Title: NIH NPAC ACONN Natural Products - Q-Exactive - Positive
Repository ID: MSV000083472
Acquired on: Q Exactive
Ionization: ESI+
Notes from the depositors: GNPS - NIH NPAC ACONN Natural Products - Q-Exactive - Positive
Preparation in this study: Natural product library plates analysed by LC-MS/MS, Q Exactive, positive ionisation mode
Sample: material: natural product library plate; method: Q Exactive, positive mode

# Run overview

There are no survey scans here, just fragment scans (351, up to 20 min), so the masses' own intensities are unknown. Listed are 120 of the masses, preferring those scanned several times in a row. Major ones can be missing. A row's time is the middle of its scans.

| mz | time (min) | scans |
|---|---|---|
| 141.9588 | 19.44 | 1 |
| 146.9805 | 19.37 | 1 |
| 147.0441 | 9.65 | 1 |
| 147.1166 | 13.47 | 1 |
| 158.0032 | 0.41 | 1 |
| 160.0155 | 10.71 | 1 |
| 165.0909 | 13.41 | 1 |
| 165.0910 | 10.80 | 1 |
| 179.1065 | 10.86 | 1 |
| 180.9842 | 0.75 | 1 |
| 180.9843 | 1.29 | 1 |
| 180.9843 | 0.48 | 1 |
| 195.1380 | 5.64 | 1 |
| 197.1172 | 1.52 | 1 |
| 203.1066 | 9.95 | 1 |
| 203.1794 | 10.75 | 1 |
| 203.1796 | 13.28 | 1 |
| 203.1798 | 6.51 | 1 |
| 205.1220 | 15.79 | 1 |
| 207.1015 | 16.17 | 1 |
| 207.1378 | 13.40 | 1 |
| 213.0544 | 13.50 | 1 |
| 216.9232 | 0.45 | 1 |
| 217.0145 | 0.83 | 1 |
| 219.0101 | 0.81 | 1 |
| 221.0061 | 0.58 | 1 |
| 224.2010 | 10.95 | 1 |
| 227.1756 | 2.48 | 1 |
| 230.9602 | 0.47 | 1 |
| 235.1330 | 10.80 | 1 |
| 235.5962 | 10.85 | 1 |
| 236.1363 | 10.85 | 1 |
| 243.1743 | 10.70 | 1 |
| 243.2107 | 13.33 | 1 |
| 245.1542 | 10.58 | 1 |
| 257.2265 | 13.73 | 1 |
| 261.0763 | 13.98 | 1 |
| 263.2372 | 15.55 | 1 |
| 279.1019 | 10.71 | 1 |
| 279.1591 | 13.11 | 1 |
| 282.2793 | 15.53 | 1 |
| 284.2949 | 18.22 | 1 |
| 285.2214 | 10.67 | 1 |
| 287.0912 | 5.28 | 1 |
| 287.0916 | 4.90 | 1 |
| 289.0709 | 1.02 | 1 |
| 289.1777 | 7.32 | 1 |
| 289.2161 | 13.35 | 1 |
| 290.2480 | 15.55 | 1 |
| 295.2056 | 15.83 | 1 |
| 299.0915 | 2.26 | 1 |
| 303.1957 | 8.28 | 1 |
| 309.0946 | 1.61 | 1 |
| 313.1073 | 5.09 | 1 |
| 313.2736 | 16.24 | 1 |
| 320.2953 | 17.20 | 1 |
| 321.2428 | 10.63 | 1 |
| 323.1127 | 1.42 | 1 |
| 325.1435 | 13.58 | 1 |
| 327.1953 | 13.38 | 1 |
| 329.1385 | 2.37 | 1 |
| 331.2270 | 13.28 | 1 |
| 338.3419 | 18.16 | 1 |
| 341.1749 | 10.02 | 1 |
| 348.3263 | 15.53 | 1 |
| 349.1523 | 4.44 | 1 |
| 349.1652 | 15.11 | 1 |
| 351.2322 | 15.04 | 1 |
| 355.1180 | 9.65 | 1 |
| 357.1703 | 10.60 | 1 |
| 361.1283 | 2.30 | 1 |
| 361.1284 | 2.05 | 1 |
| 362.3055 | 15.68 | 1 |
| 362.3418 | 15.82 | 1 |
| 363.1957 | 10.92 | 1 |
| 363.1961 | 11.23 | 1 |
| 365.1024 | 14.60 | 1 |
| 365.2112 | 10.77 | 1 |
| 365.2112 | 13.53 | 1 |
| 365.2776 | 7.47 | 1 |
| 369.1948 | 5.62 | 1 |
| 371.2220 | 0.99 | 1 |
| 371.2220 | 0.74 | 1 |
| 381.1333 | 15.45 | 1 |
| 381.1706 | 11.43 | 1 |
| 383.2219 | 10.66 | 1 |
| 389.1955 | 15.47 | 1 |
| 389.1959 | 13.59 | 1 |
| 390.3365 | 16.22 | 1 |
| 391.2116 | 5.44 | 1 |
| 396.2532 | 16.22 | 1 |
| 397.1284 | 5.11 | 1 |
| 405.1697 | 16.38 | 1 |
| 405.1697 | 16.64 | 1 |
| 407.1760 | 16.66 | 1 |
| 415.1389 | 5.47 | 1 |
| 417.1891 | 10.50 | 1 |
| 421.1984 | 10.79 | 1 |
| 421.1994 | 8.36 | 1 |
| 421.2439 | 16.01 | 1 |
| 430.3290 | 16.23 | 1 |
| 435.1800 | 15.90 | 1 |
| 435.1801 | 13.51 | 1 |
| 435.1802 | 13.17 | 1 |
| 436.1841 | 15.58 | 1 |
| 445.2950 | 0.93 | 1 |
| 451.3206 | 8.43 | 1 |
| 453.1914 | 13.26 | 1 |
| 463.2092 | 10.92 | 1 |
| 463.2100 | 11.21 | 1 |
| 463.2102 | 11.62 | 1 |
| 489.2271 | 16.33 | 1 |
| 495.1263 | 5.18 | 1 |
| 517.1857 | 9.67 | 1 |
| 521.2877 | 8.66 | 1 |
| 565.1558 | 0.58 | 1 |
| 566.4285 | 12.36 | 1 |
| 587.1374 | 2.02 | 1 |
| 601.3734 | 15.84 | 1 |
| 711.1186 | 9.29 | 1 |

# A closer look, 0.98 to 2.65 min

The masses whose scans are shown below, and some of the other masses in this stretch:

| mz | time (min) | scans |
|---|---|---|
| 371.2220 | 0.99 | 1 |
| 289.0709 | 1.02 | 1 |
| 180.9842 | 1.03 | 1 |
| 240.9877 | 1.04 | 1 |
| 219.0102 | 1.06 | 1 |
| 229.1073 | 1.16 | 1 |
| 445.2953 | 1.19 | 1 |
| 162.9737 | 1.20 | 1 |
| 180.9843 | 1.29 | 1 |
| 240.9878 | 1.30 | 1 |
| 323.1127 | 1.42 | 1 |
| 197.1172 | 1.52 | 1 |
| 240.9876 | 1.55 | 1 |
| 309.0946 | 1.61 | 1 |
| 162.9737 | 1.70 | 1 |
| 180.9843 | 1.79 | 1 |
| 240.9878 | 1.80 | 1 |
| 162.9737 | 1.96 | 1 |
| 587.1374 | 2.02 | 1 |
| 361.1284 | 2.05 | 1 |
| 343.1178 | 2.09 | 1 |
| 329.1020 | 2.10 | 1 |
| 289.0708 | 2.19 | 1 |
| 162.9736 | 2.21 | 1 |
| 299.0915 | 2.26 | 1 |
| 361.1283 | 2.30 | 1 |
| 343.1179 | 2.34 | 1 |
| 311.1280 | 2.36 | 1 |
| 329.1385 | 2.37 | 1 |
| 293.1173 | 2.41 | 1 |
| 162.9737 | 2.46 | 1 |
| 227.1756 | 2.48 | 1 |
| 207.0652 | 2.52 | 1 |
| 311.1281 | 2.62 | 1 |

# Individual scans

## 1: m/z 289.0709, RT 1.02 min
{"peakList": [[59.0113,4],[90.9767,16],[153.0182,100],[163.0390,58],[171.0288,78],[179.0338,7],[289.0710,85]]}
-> Composition C15H13O6+; not identified further. Likely class: Linear 1,3-diarylpropanoids.
Assigned peaks:
153.0182 C7H5O4+
163.0390 C9H7O3+
171.0288 C7H7O5+
179.0338 C9H7O4+
289.0710 C15H13O6+ precursor

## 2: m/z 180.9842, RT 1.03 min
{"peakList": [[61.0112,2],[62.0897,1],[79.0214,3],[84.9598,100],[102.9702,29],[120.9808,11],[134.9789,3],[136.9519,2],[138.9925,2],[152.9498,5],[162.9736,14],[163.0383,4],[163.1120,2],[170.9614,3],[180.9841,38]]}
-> Likely inorganic or metal-containing ion.

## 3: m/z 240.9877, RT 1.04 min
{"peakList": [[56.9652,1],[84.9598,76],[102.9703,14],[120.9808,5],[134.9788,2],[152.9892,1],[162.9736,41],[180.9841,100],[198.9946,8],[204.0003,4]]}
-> Likely inorganic or metal-containing ion. A better scan would help confirm this.

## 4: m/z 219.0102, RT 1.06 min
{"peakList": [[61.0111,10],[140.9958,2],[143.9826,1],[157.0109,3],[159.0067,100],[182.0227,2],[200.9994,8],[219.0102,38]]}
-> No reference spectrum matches. Candidate ion formulas, none certain: C6H8ClN4OS+, score 0.39.

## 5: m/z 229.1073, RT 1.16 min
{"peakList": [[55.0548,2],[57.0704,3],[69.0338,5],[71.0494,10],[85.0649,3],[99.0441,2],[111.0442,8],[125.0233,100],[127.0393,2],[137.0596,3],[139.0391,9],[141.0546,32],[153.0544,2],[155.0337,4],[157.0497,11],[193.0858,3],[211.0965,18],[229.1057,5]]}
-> [M+H]+, C11H16O5, CCCC(O)C(O)c1cc(OC)cc(=O)o1, LL-P880gamma [level 2].
Assigned peaks:
55.0548 C4H7+
57.0704 C4H9+
69.0338 C4H5O+
71.0494 C4H7O+
85.0649 C5H9O+
99.0441 C5H7O2+
111.0442 C6H7O2+
125.0233 C6H5O3+ (*c1cc(OC)cc(=O)o1)
127.0393 C6H7O3+ (*c1cc(OC)cc(=O)o1)
137.0596 C8H9O2+
139.0391 C7H7O3+
141.0546 C7H9O3+
153.0544 C8H9O3+
155.0337 C7H7O4+ (*C(O)c1cc(OC)cc(=O)o1)
157.0497 C7H9O4+ (*C(O)c1cc(OC)cc(=O)o1)
193.0858 C11H13O3+
211.0965 C11H15O4+
229.1057 C11H17O5+ precursor

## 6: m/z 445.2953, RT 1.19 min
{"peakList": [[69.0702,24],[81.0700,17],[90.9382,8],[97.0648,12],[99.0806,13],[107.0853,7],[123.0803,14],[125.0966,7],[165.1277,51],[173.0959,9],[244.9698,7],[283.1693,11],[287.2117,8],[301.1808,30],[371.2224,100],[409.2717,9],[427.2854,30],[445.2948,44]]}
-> Composition C27H41O5+; not identified further. Likely class: Steroids and steroid derivatives.
Assigned peaks:
69.0702 C5H9+
81.0700 C6H9+
97.0648 C6H9O+
99.0806 C6H11O+
107.0853 C8H11+
123.0803 C8H11O+
125.0966 C8H13O+
165.1277 C11H17O+
173.0959 C12H13O+
283.1693 C19H23O2+
301.1808 C19H25O3+
371.2224 C23H31O4+
427.2854 C27H39O4+
445.2948 C27H41O5+ precursor

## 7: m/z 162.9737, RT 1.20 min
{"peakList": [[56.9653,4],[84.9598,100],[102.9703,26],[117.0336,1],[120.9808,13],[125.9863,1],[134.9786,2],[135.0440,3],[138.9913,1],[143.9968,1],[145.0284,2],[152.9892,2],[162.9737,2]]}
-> Likely inorganic or metal-containing ion.

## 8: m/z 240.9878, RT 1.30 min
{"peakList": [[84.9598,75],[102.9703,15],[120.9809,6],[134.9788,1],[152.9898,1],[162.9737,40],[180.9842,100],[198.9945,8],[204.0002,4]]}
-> Likely inorganic or metal-containing ion. A better scan would help confirm this.

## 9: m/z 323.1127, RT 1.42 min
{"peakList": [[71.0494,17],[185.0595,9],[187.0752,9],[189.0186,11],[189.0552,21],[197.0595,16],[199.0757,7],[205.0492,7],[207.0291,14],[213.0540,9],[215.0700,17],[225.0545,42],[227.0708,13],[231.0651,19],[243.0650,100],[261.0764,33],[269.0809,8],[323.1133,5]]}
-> Ion C16H19O7+, likely [M+H]+ of C16H18O7; structure open.
Assigned peaks:
71.0494 C4H7O+
185.0595 C12H9O2+
187.0752 C12H11O2+
189.0552 C11H9O3+
197.0595 C13H9O2+
199.0757 C13H11O2+
205.0492 C11H9O4+
207.0291 C10H7O5+
213.0540 C13H9O3+
215.0700 C13H11O3+
225.0545 C14H9O3+
227.0708 C14H11O3+
231.0651 C13H11O4+
243.0650 C14H11O4+
261.0764 C14H13O5+
269.0809 C16H13O4+
323.1133 C16H19O7+ precursor
Chance of each structure for C16H18O7 [M+H]+:
CC1OC(CCO)CC2(O)C(=O)c3cccc(O)c3C(=O)C12O, p=0.21
Luisol A, CC1OC2CC(=O)OC3(C2)C(O)c2cccc(O)c2C(O)C13O, p=0.20
CC1OC(C(O)CO)CC23OC12C(O)c1c(O)cccc1C3=O (in silico), p=0.03
something else, p=0.56

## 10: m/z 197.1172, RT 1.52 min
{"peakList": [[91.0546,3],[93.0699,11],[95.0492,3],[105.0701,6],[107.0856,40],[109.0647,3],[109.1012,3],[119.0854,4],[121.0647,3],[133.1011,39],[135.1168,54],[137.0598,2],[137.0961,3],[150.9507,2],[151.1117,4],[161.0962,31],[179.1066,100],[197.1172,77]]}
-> Putatively Loliolide (C11H16O3, [M+H]+): CC1(C)CC(O)CC2(C)OC(=O)C=C12. (Organoheterocyclic compounds / Benzofurans).
Assigned peaks:
91.0546 C7H7+
93.0699 C7H9+
95.0492 C6H7O+
105.0701 C8H9+
107.0856 C8H11+
109.0647 C7H9O+
109.1012 C8H13+
119.0854 C9H11+
121.0647 C8H9O+
133.1011 C10H13+
135.1168 C10H15+
137.0598 C8H9O2+
137.0961 C9H13O+
151.1117 C10H15O+
161.0962 C11H13O+
179.1066 C11H15O2+
197.1172 C11H17O3+ precursor

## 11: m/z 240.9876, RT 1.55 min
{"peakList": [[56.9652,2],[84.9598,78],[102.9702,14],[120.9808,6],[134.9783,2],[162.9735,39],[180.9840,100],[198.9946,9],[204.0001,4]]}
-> Likely inorganic or metal-containing ion. A better scan would help confirm this.

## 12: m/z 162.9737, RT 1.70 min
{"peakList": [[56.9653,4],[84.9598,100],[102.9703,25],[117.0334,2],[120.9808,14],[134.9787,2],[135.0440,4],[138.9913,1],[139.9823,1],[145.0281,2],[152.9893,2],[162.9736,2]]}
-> Likely inorganic or metal-containing ion.

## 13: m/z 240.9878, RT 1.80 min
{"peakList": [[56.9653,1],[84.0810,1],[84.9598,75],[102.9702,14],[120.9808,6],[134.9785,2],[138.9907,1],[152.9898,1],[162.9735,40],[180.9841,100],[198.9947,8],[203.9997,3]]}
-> Likely inorganic or metal-containing ion.

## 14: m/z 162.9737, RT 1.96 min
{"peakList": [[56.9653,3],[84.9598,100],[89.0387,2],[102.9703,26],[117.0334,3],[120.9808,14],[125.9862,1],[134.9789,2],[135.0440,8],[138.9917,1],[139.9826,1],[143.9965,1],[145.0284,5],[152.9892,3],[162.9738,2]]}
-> Likely inorganic or metal-containing ion.

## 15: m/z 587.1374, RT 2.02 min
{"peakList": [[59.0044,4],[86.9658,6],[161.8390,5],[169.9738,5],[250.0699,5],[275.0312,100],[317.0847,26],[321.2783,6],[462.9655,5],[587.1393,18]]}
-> [M+Na]+ of C26H28O14; probably lucidin 3-O-beta-primveroside, O=C1c2ccccc2C(=O)c2c1cc(OC1OC(COC3OCC(O)C(O)C3O)C(O)C(O)C1O)c(CO)c2O or a near isomer. Likely class: Anthracenes.
Assigned peaks:
275.0312 C15H8NaO4+
317.0847 C11H18NaO9+
587.1393 C26H28NaO14+ precursor
Chance of each structure for C26H28O14 [M+Na]+:
lucidin 3-O-beta-primveroside, O=C1c2ccccc2C(=O)c2c1cc(OC1OC(COC3OCC(O)C(O)C3O)C(O)C(O)C1O)c(CO)c2O, p=0.50
something else, p=0.50

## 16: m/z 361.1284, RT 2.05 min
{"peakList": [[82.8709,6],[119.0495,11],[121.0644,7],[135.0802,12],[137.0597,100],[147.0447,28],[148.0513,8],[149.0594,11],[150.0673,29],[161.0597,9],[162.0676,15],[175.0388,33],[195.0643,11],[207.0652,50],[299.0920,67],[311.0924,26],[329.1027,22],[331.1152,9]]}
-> Composition C19H21O7+; not identified further.
Assigned peaks:
119.0495 C8H7O+
121.0644 C8H9O+
135.0802 C9H11O+
137.0597 C8H9O2+
147.0447 C9H7O2+
149.0594 C9H9O2+
150.0673 C9H10O2+•
161.0597 C10H9O2+
162.0676 C10H10O2+•
175.0388 C10H7O3+
195.0643 C10H11O4+
207.0652 C11H11O4+
299.0920 C17H15O5+
311.0924 C18H15O5+
329.1027 C18H17O6+

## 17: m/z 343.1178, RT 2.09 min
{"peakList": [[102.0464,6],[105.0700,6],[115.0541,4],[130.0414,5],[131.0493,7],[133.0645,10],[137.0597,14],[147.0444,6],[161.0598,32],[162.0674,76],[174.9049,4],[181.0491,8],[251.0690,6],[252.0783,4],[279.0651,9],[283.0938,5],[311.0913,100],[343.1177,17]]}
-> Composition C19H19O6+; not identified further.
Assigned peaks:
105.0700 C8H9+
131.0493 C9H7O+
133.0645 C9H9O+
137.0597 C8H9O2+
147.0444 C9H7O2+
161.0598 C10H9O2+
162.0674 C10H10O2+•
181.0491 C9H9O4+
279.0651 C17H11O4+
311.0913 C18H15O5+
343.1177 C19H19O6+ precursor

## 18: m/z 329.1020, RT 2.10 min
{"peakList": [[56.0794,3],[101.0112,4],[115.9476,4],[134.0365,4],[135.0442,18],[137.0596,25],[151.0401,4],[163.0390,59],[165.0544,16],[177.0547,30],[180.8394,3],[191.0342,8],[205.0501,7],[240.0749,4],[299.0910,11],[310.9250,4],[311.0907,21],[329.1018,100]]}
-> Composition C18H17O6+; not identified further.
Assigned peaks:
135.0442 C8H7O2+
137.0596 C8H9O2+
163.0390 C9H7O3+
165.0544 C9H9O3+
177.0547 C10H9O3+
191.0342 C10H7O4+
205.0501 C11H9O4+
299.0910 C17H15O5+
311.0907 C18H15O5+
329.1018 C18H17O6+ precursor

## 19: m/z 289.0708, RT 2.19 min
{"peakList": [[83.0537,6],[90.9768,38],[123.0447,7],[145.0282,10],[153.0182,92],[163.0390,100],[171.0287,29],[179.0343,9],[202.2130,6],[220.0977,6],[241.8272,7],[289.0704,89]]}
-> [M+H]+ of C15H12O6; probably Eriodictyol, O=C1CC(c2ccc(O)c(O)c2)Oc2cc(O)cc(O)c21 or a near isomer. Likely class: Linear 1,3-diarylpropanoids.
Assigned peaks:
123.0447 C7H7O2+
145.0282 C9H5O2+
153.0182 C7H5O4+
163.0390 C9H7O3+
171.0287 C7H7O5+
179.0343 C9H7O4+
289.0704 C15H13O6+ precursor
Chance of each structure for C15H12O6 [M+H]+:
Eriodictyol, O=C1CC(c2ccc(O)c(O)c2)Oc2cc(O)cc(O)c21, p=0.23
2',3,4,4',6'-pentahydroxychalcone, O=C(C=Cc1ccc(O)c(O)c1)c1c(O)cc(O)cc1O, p=0.22
something else, p=0.55

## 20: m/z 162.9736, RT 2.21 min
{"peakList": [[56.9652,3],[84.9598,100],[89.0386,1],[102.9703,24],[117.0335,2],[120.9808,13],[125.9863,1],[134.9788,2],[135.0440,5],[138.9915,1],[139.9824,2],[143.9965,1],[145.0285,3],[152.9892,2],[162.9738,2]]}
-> Likely inorganic or metal-containing ion.

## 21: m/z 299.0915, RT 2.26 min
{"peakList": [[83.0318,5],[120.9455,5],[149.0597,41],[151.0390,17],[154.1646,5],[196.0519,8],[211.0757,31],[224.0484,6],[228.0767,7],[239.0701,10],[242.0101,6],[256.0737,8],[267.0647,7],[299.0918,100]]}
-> Composition C17H15O5+; not identified further.
Assigned peaks:
149.0597 C9H9O2+
151.0390 C8H7O3+
196.0519 C13H8O2+•
211.0757 C14H11O2+
239.0701 C15H11O3+
256.0737 C15H12O4+•
267.0647 C16H11O4+
299.0918 C17H15O5+ precursor

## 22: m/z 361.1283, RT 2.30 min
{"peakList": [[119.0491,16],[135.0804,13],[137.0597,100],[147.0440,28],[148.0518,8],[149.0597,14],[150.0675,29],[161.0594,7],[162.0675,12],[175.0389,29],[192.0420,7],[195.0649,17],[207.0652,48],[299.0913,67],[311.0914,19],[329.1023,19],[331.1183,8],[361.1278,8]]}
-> Composition C19H21O7+; not identified further.
Assigned peaks:
119.0491 C8H7O+
135.0804 C9H11O+
137.0597 C8H9O2+
147.0440 C9H7O2+
149.0597 C9H9O2+
150.0675 C9H10O2+•
161.0594 C10H9O2+
162.0675 C10H10O2+•
175.0389 C10H7O3+
195.0649 C10H11O4+
207.0652 C11H11O4+
299.0913 C17H15O5+
311.0914 C18H15O5+
329.1023 C18H17O6+
331.1183 C18H19O6+
361.1278 C19H21O7+ precursor

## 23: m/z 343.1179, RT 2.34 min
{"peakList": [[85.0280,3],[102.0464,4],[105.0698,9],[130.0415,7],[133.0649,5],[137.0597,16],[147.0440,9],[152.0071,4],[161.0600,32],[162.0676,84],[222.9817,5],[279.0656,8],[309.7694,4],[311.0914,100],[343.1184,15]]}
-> Composition C19H19O6+; not identified further.
Assigned peaks:
105.0698 C8H9+
133.0649 C9H9O+
137.0597 C8H9O2+
147.0440 C9H7O2+
161.0600 C10H9O2+
162.0676 C10H10O2+•
279.0656 C17H11O4+
311.0914 C18H15O5+
343.1184 C19H19O6+ precursor

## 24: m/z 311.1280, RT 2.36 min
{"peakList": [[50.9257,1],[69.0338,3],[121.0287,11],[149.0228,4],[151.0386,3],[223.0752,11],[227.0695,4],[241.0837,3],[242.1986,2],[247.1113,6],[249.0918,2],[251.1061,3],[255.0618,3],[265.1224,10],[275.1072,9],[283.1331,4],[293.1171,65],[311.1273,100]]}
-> Composition C19H19O4+; not identified further. Likely class: Tetralins.
Assigned peaks:
69.0338 C4H5O+
121.0287 C7H5O2+
149.0228 C8H5O3+
151.0386 C8H7O3+
223.0752 C15H11O2+
227.0695 C14H11O3+
247.1113 C18H15O+
251.1061 C17H15O2+
265.1224 C18H17O2+
275.1072 C19H15O2+
283.1331 C18H19O3+
293.1171 C19H17O3+
311.1273 C19H19O4+ precursor

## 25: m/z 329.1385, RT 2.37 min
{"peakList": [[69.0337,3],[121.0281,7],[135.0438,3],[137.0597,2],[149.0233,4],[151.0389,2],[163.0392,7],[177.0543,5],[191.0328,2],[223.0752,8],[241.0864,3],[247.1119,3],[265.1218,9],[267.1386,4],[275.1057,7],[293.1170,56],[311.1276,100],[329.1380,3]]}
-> Ion C19H21O5+, likely [M+H]+ of C19H20O5; structure open. Likely class: Tetralins.
Assigned peaks:
121.0281 C7H5O2+
163.0392 C9H7O3+
177.0543 C10H9O3+
223.0752 C15H11O2+
265.1218 C18H17O2+
267.1386 C18H19O2+
293.1170 C19H17O3+
311.1276 C19H19O4+
329.1380 C19H21O5+ precursor
Chance of each structure for C19H20O5 [M+H]+:
Panglimycin C, CC1CC(=O)C2=C(CCC3(O)C2C(=O)c2cccc(O)c2C3O)C1, p=0.20
CC1=CC(=O)C2C3C(CCC2(O)C1)C(=O)c1c(O)cccc1C3O, p=0.04
something else, p=0.76

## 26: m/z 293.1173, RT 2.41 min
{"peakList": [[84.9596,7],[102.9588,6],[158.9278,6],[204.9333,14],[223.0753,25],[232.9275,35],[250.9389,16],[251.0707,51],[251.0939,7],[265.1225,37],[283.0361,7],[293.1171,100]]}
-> Tentative composition C19H17O3+.
Assigned peaks:
223.0753 C15H11O2+
251.0707 C16H11O3+
265.1225 C18H17O2+
293.1171 C19H17O3+ precursor

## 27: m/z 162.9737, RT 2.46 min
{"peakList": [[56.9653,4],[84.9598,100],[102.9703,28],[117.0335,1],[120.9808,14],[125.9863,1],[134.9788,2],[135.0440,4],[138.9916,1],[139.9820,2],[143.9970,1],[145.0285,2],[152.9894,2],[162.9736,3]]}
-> Likely inorganic or metal-containing ion.

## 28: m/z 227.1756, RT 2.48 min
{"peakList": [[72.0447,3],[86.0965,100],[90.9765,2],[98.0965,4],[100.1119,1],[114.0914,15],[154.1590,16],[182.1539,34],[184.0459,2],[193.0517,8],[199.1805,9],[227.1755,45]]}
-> Composition C12H23N2O2+; not identified further. Likely class: Carboxylic acids and derivatives.
Assigned peaks:
86.0965 C5H12N+
114.0914 C6H12NO+
154.1590 C10H20N+
182.1539 C11H20NO+
199.1805 C11H23N2O+
227.1755 C12H23N2O2+ precursor

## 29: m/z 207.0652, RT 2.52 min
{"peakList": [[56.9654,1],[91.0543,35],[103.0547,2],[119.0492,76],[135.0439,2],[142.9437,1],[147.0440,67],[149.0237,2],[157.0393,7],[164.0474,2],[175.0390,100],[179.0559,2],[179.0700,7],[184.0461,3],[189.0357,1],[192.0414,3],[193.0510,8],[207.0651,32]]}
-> [M+H-H2O]+ of Sinapic acid (C11H12O5); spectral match. COc1cc(C=CC(=O)O)cc(OC)c1O. Compound class: Cinnamic acids and derivatives.
Assigned peaks:
91.0543 C7H7+ benzyl/tropylium
103.0547 C8H7+
119.0492 C8H7O+
147.0440 C9H7O2+ coumaroyl acylium
149.0237 C8H5O3+
175.0390 C10H7O3+
179.0700 C10H11O3+
207.0651 C11H11O4+ precursor

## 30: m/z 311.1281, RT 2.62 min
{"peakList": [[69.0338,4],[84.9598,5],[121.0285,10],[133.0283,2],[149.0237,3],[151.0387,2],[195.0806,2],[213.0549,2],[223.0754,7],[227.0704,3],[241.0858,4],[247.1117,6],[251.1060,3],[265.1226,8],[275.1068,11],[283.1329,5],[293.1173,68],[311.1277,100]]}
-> Ion C19H19O4+, likely [M+H]+ of C19H18O4; structure open.
Assigned peaks:
69.0338 C4H5O+
121.0285 C7H5O2+
149.0237 C8H5O3+
223.0754 C15H11O2+
227.0704 C14H11O3+
241.0858 C15H13O3+
247.1117 C18H15O+
251.1060 C17H15O2+
265.1226 C18H17O2+
275.1068 C19H15O2+
283.1329 C18H19O3+
293.1173 C19H17O3+
311.1277 C19H19O4+ precursor

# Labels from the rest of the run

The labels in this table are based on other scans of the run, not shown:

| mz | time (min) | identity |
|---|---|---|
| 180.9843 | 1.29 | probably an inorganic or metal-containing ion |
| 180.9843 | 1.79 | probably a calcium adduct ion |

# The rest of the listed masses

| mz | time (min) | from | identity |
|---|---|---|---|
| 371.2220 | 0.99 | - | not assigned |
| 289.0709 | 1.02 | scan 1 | C15H13O6+ |
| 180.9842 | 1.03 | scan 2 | probably an inorganic or metal-containing ion |
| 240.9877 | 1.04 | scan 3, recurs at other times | probably an inorganic or metal-containing ion (perhaps background, or a peak's tail) |
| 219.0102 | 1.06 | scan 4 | not assigned |
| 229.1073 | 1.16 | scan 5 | putatively LL-P880gamma, C11H16O5 [M+H]+ |
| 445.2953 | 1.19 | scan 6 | C27H41O5+ |
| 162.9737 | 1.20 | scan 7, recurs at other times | probably an inorganic or metal-containing ion (perhaps background, or a peak's tail) |
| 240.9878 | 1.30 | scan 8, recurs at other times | probably an inorganic or metal-containing ion (perhaps background, or a peak's tail) |
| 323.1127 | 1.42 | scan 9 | probably C16H18O7 [M+H]+ |
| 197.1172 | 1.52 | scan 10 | putatively Loliolide, C11H16O3 [M+H]+ |
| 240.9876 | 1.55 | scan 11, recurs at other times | probably an inorganic or metal-containing ion (perhaps background, or a peak's tail) |
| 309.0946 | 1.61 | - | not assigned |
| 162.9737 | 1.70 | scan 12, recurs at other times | probably an inorganic or metal-containing ion (perhaps background, or a peak's tail) |
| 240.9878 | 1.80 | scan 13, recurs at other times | probably an inorganic or metal-containing ion (perhaps background, or a peak's tail) |
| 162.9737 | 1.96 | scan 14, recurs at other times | probably an inorganic or metal-containing ion (perhaps background, or a peak's tail) |
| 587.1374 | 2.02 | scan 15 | likely lucidin 3-O-beta-primveroside or an isomer, C26H28O14 [M+Na]+ |
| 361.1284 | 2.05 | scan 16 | C19H21O7+ |
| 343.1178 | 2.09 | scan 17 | C19H19O6+ |
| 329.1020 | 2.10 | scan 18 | C18H17O6+ |
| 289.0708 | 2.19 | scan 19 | likely Eriodictyol or an isomer, C15H12O6 [M+H]+ |
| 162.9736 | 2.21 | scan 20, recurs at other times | probably an inorganic or metal-containing ion (perhaps background, or a peak's tail) |
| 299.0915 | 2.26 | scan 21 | C17H15O5+ |
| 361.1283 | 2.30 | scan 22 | C19H21O7+ |
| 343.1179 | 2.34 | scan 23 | C19H19O6+ |
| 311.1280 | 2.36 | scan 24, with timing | probably [M+H-H2O]+ of the molecule that gives 329.1385 (C19H20O5) |
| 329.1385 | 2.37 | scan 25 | probably C19H20O5 [M+H]+ |
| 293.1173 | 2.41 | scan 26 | tentatively C19H17O3+ |
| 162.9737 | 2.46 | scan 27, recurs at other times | probably an inorganic or metal-containing ion (perhaps background, or a peak's tail) |
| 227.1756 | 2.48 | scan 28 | C12H23N2O2+ |
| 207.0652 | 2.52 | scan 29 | putatively Sinapic acid, C11H12O5 [M+H-H2O]+ |
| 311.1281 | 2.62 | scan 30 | probably C19H18O4 [M+H]+ |

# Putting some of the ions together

- At 2.37 min, 2 masses probably come from one molecule, C19H20O5: 329.1385 [M+H]+ and 311.1280 [M+H-H2O]+.